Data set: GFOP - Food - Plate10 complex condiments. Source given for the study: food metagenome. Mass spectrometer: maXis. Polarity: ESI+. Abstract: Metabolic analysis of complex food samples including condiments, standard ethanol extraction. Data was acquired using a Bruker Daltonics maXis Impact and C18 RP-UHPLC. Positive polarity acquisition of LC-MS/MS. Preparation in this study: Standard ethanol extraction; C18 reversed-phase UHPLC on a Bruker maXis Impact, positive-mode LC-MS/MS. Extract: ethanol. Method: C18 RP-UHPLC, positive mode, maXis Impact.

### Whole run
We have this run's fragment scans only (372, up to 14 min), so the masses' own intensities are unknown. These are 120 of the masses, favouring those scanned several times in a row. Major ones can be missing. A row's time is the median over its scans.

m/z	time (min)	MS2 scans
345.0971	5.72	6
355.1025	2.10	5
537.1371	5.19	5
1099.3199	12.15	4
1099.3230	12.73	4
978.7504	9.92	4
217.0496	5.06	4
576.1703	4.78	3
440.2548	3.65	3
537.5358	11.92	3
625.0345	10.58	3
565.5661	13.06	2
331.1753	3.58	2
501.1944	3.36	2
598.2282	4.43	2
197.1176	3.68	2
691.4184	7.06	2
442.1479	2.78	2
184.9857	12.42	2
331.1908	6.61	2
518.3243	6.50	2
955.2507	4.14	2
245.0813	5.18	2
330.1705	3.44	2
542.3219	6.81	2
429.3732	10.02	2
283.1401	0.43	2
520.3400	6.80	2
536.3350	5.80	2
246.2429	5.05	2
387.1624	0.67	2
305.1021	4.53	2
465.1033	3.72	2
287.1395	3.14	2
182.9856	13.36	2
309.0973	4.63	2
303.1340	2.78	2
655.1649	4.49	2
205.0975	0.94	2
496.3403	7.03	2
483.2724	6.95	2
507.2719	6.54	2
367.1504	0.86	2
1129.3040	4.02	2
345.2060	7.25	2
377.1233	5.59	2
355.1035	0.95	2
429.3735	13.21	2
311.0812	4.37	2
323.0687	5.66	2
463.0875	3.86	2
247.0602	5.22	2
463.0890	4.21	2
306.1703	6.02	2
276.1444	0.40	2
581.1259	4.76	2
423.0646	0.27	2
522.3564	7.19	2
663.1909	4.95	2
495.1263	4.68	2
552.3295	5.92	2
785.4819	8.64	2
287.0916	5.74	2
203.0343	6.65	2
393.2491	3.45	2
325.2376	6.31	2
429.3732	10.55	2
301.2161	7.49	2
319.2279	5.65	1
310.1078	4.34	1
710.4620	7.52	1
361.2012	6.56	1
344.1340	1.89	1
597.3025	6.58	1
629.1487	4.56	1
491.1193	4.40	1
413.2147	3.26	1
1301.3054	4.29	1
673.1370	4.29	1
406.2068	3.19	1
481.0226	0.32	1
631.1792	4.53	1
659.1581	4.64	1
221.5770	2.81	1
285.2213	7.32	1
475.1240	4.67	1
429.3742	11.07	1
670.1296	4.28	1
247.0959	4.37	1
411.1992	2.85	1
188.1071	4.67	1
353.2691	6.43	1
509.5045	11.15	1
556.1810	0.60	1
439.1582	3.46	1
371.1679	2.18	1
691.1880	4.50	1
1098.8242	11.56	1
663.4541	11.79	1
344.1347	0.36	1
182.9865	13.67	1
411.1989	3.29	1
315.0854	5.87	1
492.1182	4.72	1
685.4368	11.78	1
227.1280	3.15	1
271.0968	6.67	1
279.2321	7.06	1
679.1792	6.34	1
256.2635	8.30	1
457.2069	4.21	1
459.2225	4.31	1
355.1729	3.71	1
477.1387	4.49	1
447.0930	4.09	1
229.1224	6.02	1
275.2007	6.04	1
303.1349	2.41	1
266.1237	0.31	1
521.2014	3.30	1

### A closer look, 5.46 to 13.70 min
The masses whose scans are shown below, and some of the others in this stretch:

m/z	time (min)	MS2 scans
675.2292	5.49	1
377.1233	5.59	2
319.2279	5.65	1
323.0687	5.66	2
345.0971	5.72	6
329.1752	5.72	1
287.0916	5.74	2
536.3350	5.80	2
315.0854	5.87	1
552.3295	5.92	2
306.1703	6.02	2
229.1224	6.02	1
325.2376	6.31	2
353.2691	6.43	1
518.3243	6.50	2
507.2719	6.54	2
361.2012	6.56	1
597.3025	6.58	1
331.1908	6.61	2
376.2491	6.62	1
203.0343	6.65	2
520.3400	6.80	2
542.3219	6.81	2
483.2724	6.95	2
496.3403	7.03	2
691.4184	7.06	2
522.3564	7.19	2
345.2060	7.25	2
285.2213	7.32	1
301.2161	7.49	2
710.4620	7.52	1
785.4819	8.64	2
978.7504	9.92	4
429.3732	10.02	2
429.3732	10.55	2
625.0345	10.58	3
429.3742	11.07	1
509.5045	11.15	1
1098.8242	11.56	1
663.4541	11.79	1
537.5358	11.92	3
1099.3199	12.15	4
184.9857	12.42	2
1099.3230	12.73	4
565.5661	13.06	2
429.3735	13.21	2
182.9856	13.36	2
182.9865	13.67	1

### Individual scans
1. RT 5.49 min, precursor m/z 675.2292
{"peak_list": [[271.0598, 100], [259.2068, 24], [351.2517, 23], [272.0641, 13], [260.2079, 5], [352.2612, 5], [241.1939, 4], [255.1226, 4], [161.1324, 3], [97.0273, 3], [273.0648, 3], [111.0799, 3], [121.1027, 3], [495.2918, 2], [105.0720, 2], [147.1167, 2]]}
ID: Tentative composition C33H39O15+. (p = 0.61).
Fragment ions:
- 259.2068: C18H27O+
- 271.0598: C15H11O5+

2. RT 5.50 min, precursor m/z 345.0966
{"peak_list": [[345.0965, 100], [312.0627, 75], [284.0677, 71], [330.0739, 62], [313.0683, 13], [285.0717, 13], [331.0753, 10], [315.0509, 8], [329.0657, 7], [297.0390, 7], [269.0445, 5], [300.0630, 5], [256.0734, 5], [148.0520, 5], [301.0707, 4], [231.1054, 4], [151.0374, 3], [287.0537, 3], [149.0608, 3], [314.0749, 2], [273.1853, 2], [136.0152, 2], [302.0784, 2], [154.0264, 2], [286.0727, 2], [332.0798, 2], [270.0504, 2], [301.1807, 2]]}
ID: C18H17O7+; most likely C18H16O7 as [M+H]+. No structure assigned. (p = 1.00).
Possible structures for C18H16O7 [M+H]+ (probability):
- Cirsilineol, COc1cc(-c2cc(=O)c3c(O)c(OC)c(OC)cc3o2)ccc1O (0.50)
- Eupatorin, COc1ccc(-c2cc(=O)c3c(O)c(OC)c(OC)cc3o2)cc1O (0.31)
- none of these (0.19)
Fragment ions:
- 269.0445: C15H9O5+
- 284.0677: C16H12O5+•
- 297.0390: C16H9O6+
- 301.0707: C16H13O6+
- 312.0627: C17H12O6+•
- 315.0509: C16H11O7+
- 329.0657: C17H13O7+
- 330.0739: C17H14O7+•
- 345.0965: C18H17O7+ precursor

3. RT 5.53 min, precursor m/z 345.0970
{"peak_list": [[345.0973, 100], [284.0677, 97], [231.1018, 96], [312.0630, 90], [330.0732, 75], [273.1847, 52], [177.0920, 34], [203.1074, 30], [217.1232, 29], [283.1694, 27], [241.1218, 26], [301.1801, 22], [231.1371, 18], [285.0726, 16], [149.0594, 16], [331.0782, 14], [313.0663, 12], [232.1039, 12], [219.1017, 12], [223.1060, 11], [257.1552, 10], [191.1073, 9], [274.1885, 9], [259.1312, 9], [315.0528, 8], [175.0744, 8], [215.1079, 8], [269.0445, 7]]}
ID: C18H17O7+; most likely C18H16O7 as [M+H]+. No structure assigned. A better scan would help confirm this. (p = 0.87).
Possible structures for C18H16O7 [M+H]+ (probability):
- Cirsilineol, COc1cc(-c2cc(=O)c3c(O)c(OC)c(OC)cc3o2)ccc1O (0.18)
- Eupatorin, COc1ccc(-c2cc(=O)c3c(O)c(OC)c(OC)cc3o2)cc1O (0.10)
- none of these (0.72)
Fragment ions:
- 149.0594: C9H9O2+
- 177.0920: C11H13O2+
- 231.1018: C14H15O3+
- 269.0445: C15H9O5+
- 284.0677: C16H12O5+•
- 312.0630: C17H12O6+•
- 330.0732: C17H14O7+•
- 345.0973: C18H17O7+ precursor

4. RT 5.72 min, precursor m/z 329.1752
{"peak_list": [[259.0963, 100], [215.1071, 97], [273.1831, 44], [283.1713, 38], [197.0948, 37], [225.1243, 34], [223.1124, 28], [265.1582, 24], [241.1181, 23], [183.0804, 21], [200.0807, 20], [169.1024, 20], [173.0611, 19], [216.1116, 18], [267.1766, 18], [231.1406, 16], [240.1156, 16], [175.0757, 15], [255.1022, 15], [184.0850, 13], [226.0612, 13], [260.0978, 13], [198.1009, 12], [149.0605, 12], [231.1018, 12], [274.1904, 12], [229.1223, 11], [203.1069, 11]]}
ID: Tentative composition C20H25O4+. This spectrum alone may not be enough to confirm it.

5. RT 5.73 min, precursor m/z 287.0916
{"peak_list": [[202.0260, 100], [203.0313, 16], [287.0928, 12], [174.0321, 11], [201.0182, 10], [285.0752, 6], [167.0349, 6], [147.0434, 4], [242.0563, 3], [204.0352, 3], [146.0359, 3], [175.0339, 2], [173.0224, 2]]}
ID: C16H15O5+; most likely C16H14O5 as [M+H]+. No structure assigned. (p = 0.99).
Possible structures for C16H14O5 [M+H]+ (probability):
- Isooxypeucedanin, CC(C)C(=O)COc1c2ccoc2cc2oc(=O)ccc12 (0.20)
- none of these (0.80)
Fragment ions:
- 147.0434: C9H7O2+
- 167.0349: C8H7O4+
- 174.0321: C10H6O3+•
- 202.0260: C11H6O4+•
- 287.0928: C16H15O5+ precursor

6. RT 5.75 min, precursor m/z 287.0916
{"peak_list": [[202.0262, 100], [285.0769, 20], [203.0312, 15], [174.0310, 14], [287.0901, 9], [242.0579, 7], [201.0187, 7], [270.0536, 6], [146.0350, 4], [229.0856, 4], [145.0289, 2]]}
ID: C16H15O5+; most likely C16H14O5 as [M+H]+. No structure assigned. (p = 0.99).
Possible structures for C16H14O5 [M+H]+ (probability):
- Isooxypeucedanin, CC(C)C(=O)COc1c2ccoc2cc2oc(=O)ccc12 (0.20)
- none of these (0.80)
Fragment ions:
- 174.0310: C10H6O3+•
- 202.0262: C11H6O4+•
- 287.0901: C16H15O5+ precursor

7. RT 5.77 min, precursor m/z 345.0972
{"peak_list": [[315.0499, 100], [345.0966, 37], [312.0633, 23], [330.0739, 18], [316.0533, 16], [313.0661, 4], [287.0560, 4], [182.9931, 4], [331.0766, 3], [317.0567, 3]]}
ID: Putatively Nevadensin (C18H16O7, [M+H]+): COc1ccc(-c2cc(=O)c3c(O)c(OC)c(O)c(OC)c3o2)cc1.
Fragment ions:
- 287.0560: C15H11O6+
- 312.0633: C17H12O6+•
- 315.0499: C16H11O7+
- 330.0739: C17H14O7+•
- 345.0966: C18H17O7+ precursor

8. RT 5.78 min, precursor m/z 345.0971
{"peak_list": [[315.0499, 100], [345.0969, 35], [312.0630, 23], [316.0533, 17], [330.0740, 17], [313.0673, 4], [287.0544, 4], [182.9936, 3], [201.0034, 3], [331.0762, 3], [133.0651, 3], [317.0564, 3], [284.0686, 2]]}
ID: [M+H]+ of Nevadensin (C18H16O7); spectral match. COc1ccc(-c2cc(=O)c3c(O)c(OC)c(O)c(OC)c3o2)cc1.
Fragment ions:
- 133.0651: C9H9O+
- 201.0034: C7H5O7+
- 287.0544: C15H11O6+
- 312.0630: C17H12O6+•
- 315.0499: C16H11O7+
- 330.0740: C17H14O7+•
- 345.0969: C18H17O7+ precursor

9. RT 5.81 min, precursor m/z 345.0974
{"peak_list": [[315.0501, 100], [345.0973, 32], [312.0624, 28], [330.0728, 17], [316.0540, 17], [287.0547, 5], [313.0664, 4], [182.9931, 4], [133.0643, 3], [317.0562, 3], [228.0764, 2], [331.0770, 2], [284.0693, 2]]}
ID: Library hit: Nevadensin; C18H16O7; [M+H]+; COc1ccc(-c2cc(=O)c3c(O)c(OC)c(O)c(OC)c3o2)cc1.
Fragment ions:
- 133.0643: C9H9O+
- 287.0547: C15H11O6+
- 312.0624: C17H12O6+•
- 315.0501: C16H11O7+
- 330.0728: C17H14O7+•
- 345.0973: C18H17O7+ precursor

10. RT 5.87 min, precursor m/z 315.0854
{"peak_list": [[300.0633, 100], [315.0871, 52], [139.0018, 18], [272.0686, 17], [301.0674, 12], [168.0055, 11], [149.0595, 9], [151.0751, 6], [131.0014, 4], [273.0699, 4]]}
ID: [M+H]+ of C17H14O6: Pectolinarigenin, COc1ccc(-c2cc(=O)c3c(O)c(OC)c(O)cc3o2)cc1, or an isomer much like it. (p = 0.92).
Possible structures for C17H14O6 [M+H]+ (probability):
- Pectolinarigenin, COc1ccc(-c2cc(=O)c3c(O)c(OC)c(O)cc3o2)cc1 (0.46)
- ladanein, COc1ccc(-c2cc(=O)c3c(O)c(O)c(OC)cc3o2)cc1 (0.07)
- none of these (0.47)
Fragment ions:
- 149.0595: C9H9O2+
- 151.0751: C9H11O2+
- 168.0055: C7H4O5+•
- 272.0686: C15H12O5+•
- 300.0633: C16H12O6+•
- 315.0871: C17H15O6+ precursor

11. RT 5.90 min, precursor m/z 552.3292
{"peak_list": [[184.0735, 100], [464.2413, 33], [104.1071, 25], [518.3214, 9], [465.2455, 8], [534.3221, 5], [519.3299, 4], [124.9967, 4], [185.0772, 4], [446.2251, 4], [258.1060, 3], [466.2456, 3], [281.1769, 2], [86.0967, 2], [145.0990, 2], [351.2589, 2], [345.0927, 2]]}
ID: C26H51NO9P+; most likely C26H50NO9P as [M+H]+. No structure assigned. (p = 0.98). Class: Glycerophospholipids.
Fragment ions:
- 104.1071: C5H14NO+
- 184.0735: C5H15NO4P+
- 464.2413: C21H39NO8P+

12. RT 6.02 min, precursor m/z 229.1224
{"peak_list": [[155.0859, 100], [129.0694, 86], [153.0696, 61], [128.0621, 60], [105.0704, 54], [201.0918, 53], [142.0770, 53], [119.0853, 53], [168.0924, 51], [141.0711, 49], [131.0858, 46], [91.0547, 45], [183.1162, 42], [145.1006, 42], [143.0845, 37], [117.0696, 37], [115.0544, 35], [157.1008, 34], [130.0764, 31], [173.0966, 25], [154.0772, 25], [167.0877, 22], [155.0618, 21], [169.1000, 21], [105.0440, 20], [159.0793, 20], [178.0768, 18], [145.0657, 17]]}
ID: The ion is C15H17O2+. (p = 1.00).
Fragment ions:
- 91.0547: C7H7+
- 105.0704: C8H9+
- 115.0544: C9H7+
- 117.0696: C9H9+
- 119.0853: C9H11+
- 128.0621: C10H8+•
- 129.0694: C10H9+
- 131.0858: C10H11+
- 142.0770: C11H10+•
- 145.0657: C10H9O+
- 145.1006: C11H13+
- 153.0696: C12H9+
- 154.0772: C12H10+•
- 155.0859: C12H11+
- 157.1008: C12H13+
- 173.0966: C12H13O+
- 183.1162: C14H15+
- 201.0918: C13H13O2+

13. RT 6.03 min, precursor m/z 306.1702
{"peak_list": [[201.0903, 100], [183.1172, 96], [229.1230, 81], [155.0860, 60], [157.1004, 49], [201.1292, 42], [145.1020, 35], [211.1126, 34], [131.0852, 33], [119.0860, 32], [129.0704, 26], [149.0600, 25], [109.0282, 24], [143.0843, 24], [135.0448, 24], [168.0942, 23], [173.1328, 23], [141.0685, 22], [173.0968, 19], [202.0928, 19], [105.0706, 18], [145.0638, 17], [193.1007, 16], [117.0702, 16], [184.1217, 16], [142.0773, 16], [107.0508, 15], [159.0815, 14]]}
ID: (3,6,9-trimethylidene-2-oxo-3a,4,5,6a,7,8,9a,9b-octahydroazuleno[4,5-b]furan-8-yl) acetate, C17H20O4, [M+NH4]+, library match (level 2). SMILES C=C1C(=O)OC2C1CCC(=C)C1CC(OC(C)=O)C(=C)C12.
Fragment ions:
- 105.0706: C8H9+
- 109.0282: C6H5O2+
- 117.0702: C9H9+
- 119.0860: C9H11+
- 129.0704: C10H9+
- 131.0852: C10H11+
- 135.0448: C8H7O2+
- 145.1020: C11H13+
- 149.0600: C9H9O2+
- 155.0860: C12H11+
- 157.1004: C12H13+
- 159.0815: C11H11O+
- 168.0942: C13H12+•
- 173.0968: C12H13O+
- 173.1328: C13H17+
- 183.1172: C14H15+
- 193.1007: C15H13+
- 201.0903: C13H13O2+
- 211.1126: C15H15O+
- 229.1230: C15H17O2+

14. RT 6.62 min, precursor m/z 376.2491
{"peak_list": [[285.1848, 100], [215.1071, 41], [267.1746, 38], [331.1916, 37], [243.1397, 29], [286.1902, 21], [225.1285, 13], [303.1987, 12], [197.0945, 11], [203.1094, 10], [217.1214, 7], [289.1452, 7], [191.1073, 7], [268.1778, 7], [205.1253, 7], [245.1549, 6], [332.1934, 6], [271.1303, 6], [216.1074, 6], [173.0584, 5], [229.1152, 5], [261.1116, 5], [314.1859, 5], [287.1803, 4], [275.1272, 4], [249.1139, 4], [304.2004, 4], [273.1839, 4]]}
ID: Precursor loses C2H7N to 331.1916, C3H9NO2 to 285.1848. Tentative formulas, best first: C22H34NO4+, score 0.70. If C22H34NO4+: assigned product ions: 331.1916 C20H27O4+, 287.1803 C22H23+, 285.1848 C19H25O2+, 275.1272 C16H19O4+, 267.1746 C19H23O+, 261.1116 C15H17O4+, 215.1071 C14H15O2+, 191.1073 C12H15O2+. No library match.

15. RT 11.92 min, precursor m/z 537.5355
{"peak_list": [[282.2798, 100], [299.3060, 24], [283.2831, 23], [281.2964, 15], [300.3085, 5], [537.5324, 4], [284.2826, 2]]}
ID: Tentatively N-[2-(hexadecanoylamino)ethyl]hexadecanamide, CCCCCCCCCCCCCCCC(=O)NCCNC(=O)CCCCCCCCCCCCCCC or a related isomer (C34H68N2O2, [M+H]+). (p = 0.68).
Fragment ions:
- 281.2964: C18H37N2+
- 282.2798: C18H36NO+
- 299.3060: C18H39N2O+
- 537.5324: C34H69N2O2+ precursor

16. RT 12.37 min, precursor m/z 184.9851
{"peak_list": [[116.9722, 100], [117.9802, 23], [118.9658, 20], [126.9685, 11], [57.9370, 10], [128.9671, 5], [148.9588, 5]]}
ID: Reads as inorganic or metal-containing ion. (p = 0.80)

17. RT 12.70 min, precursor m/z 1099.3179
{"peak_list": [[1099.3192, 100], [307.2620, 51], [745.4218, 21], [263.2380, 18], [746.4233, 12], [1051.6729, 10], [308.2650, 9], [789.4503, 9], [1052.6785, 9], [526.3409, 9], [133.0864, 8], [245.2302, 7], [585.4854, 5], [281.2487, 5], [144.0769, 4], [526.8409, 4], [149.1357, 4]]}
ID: Fragments with one fitting formula: 144.0769 C5H10N3O2+, 133.0864 C6H13O3+. Often a marker: 133.0864 (polyethylene glycol unit); isomers are possible. Formula: undetermined. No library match.

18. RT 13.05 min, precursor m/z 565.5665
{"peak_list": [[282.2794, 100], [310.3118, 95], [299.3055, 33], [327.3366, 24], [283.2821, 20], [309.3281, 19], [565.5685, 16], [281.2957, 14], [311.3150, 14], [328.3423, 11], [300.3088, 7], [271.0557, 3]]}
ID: Likely N-[2-(hexadecanoylamino)ethyl]octadecanamide, CCCCCCCCCCCCCCCCCC(=O)NCCNC(=O)CCCCCCCCCCCCCCC or a close isomer (C36H72N2O2, [M+H]+). (p = 0.73). Class: Fatty Acyls.
Fragment ions:
- 281.2957: C18H37N2+
- 282.2794: C18H36NO+
- 299.3055: C18H39N2O+
- 310.3118: C20H40NO+
- 327.3366: C20H43N2O+
- 565.5685: C36H73N2O2+ precursor

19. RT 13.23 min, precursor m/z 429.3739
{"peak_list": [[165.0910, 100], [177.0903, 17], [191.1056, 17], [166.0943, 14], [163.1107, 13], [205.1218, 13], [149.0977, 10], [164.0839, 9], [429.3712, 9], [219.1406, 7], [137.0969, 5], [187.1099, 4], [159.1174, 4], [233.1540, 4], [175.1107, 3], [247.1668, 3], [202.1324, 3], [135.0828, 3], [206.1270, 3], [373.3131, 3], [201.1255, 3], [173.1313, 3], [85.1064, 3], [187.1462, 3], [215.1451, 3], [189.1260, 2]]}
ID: The ion is C29H49O2+. (p = 0.94). Class: Prenol lipids. A better scan would help confirm this.
Fragment ions:
- 137.0969: C9H13O+
- 159.1174: C12H15+
- 165.0910: C10H13O2+
- 177.0903: C11H13O2+
- 205.1218: C13H17O2+
- 233.1540: C15H21O2+
- 429.3712: C29H49O2+ precursor

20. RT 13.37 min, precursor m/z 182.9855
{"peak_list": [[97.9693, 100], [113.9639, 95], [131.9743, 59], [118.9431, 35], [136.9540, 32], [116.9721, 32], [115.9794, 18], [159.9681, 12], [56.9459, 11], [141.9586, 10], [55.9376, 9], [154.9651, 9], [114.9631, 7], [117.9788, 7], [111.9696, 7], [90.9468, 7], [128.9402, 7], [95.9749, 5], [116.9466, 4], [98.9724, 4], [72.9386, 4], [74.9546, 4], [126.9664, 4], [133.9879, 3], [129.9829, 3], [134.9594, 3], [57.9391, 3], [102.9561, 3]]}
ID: Reads as inorganic or metal-containing ion. (p = 0.80)

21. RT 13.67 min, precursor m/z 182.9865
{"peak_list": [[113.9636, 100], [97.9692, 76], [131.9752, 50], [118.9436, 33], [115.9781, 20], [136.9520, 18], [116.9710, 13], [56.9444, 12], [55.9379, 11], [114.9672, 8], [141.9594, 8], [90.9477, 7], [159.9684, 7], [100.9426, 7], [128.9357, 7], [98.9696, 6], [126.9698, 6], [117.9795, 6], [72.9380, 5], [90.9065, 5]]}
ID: Reads as inorganic or metal-containing ion. (p = 0.80)

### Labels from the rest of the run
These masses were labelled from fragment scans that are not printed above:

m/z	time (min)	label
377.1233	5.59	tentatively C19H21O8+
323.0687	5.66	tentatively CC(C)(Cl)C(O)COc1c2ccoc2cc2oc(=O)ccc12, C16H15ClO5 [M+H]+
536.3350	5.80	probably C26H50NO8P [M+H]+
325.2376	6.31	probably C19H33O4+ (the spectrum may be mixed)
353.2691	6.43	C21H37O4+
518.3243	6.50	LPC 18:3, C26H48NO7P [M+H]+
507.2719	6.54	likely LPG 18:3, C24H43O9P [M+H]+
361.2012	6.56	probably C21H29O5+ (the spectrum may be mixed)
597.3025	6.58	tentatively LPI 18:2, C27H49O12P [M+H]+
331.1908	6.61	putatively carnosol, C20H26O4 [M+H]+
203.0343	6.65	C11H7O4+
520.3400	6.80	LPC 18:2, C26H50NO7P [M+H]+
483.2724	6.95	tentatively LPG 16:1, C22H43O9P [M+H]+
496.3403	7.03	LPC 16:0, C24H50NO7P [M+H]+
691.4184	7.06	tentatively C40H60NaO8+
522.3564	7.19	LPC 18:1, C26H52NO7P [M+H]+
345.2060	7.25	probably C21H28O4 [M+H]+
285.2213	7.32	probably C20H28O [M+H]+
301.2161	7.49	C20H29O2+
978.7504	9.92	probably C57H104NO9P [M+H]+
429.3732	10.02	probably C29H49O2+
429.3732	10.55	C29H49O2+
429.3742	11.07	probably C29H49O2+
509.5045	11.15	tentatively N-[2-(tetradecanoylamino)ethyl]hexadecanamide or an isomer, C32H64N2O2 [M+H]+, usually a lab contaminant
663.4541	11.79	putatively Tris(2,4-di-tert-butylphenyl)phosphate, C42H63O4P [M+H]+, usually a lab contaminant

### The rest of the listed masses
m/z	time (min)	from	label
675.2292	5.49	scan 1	tentatively C33H39O15+
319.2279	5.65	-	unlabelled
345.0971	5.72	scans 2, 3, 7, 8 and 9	putatively Nevadensin, C18H16O7 [M+H]+
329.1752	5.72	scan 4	tentatively C20H25O4+
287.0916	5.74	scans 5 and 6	probably C16H14O5 [M+H]+
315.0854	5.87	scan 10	Pectolinarigenin or an isomer, C17H14O6 [M+H]+
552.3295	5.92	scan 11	probably C26H50NO9P [M+H]+
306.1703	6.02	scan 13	putatively (3,6,9-trimethylidene-2-oxo-3a,4,5,6a,7,8,9a,9b-octahydroazuleno[4,5-b]furan-8-yl) acetate, C17H20O4 [M+NH4]+
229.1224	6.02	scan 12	C15H17O2+
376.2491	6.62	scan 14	unlabelled
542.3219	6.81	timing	probably [M+Na]+ of the molecule that gives 520.3400 (LPC 18:2)
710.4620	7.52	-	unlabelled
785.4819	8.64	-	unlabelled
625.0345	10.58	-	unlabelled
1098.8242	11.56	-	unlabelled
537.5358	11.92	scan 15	tentatively N-[2-(hexadecanoylamino)ethyl]hexadecanamide or an isomer, C34H68N2O2 [M+H]+, usually a lab contaminant
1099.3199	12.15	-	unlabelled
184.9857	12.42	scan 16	probably an inorganic or metal-containing ion
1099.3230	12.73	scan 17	unlabelled
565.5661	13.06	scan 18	likely N-[2-(hexadecanoylamino)ethyl]octadecanamide or an isomer, C36H72N2O2 [M+H]+, usually a lab contaminant
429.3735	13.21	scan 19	probably C29H49O2+
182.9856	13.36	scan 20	probably an inorganic or metal-containing ion
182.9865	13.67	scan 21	probably an inorganic or metal-containing ion

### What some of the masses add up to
- At 6.80 min, 2 masses probably come from one molecule, LPC 18:2 (C26H50NO7P): 520.3400 [M+H]+ and 542.3219 [M+Na]+.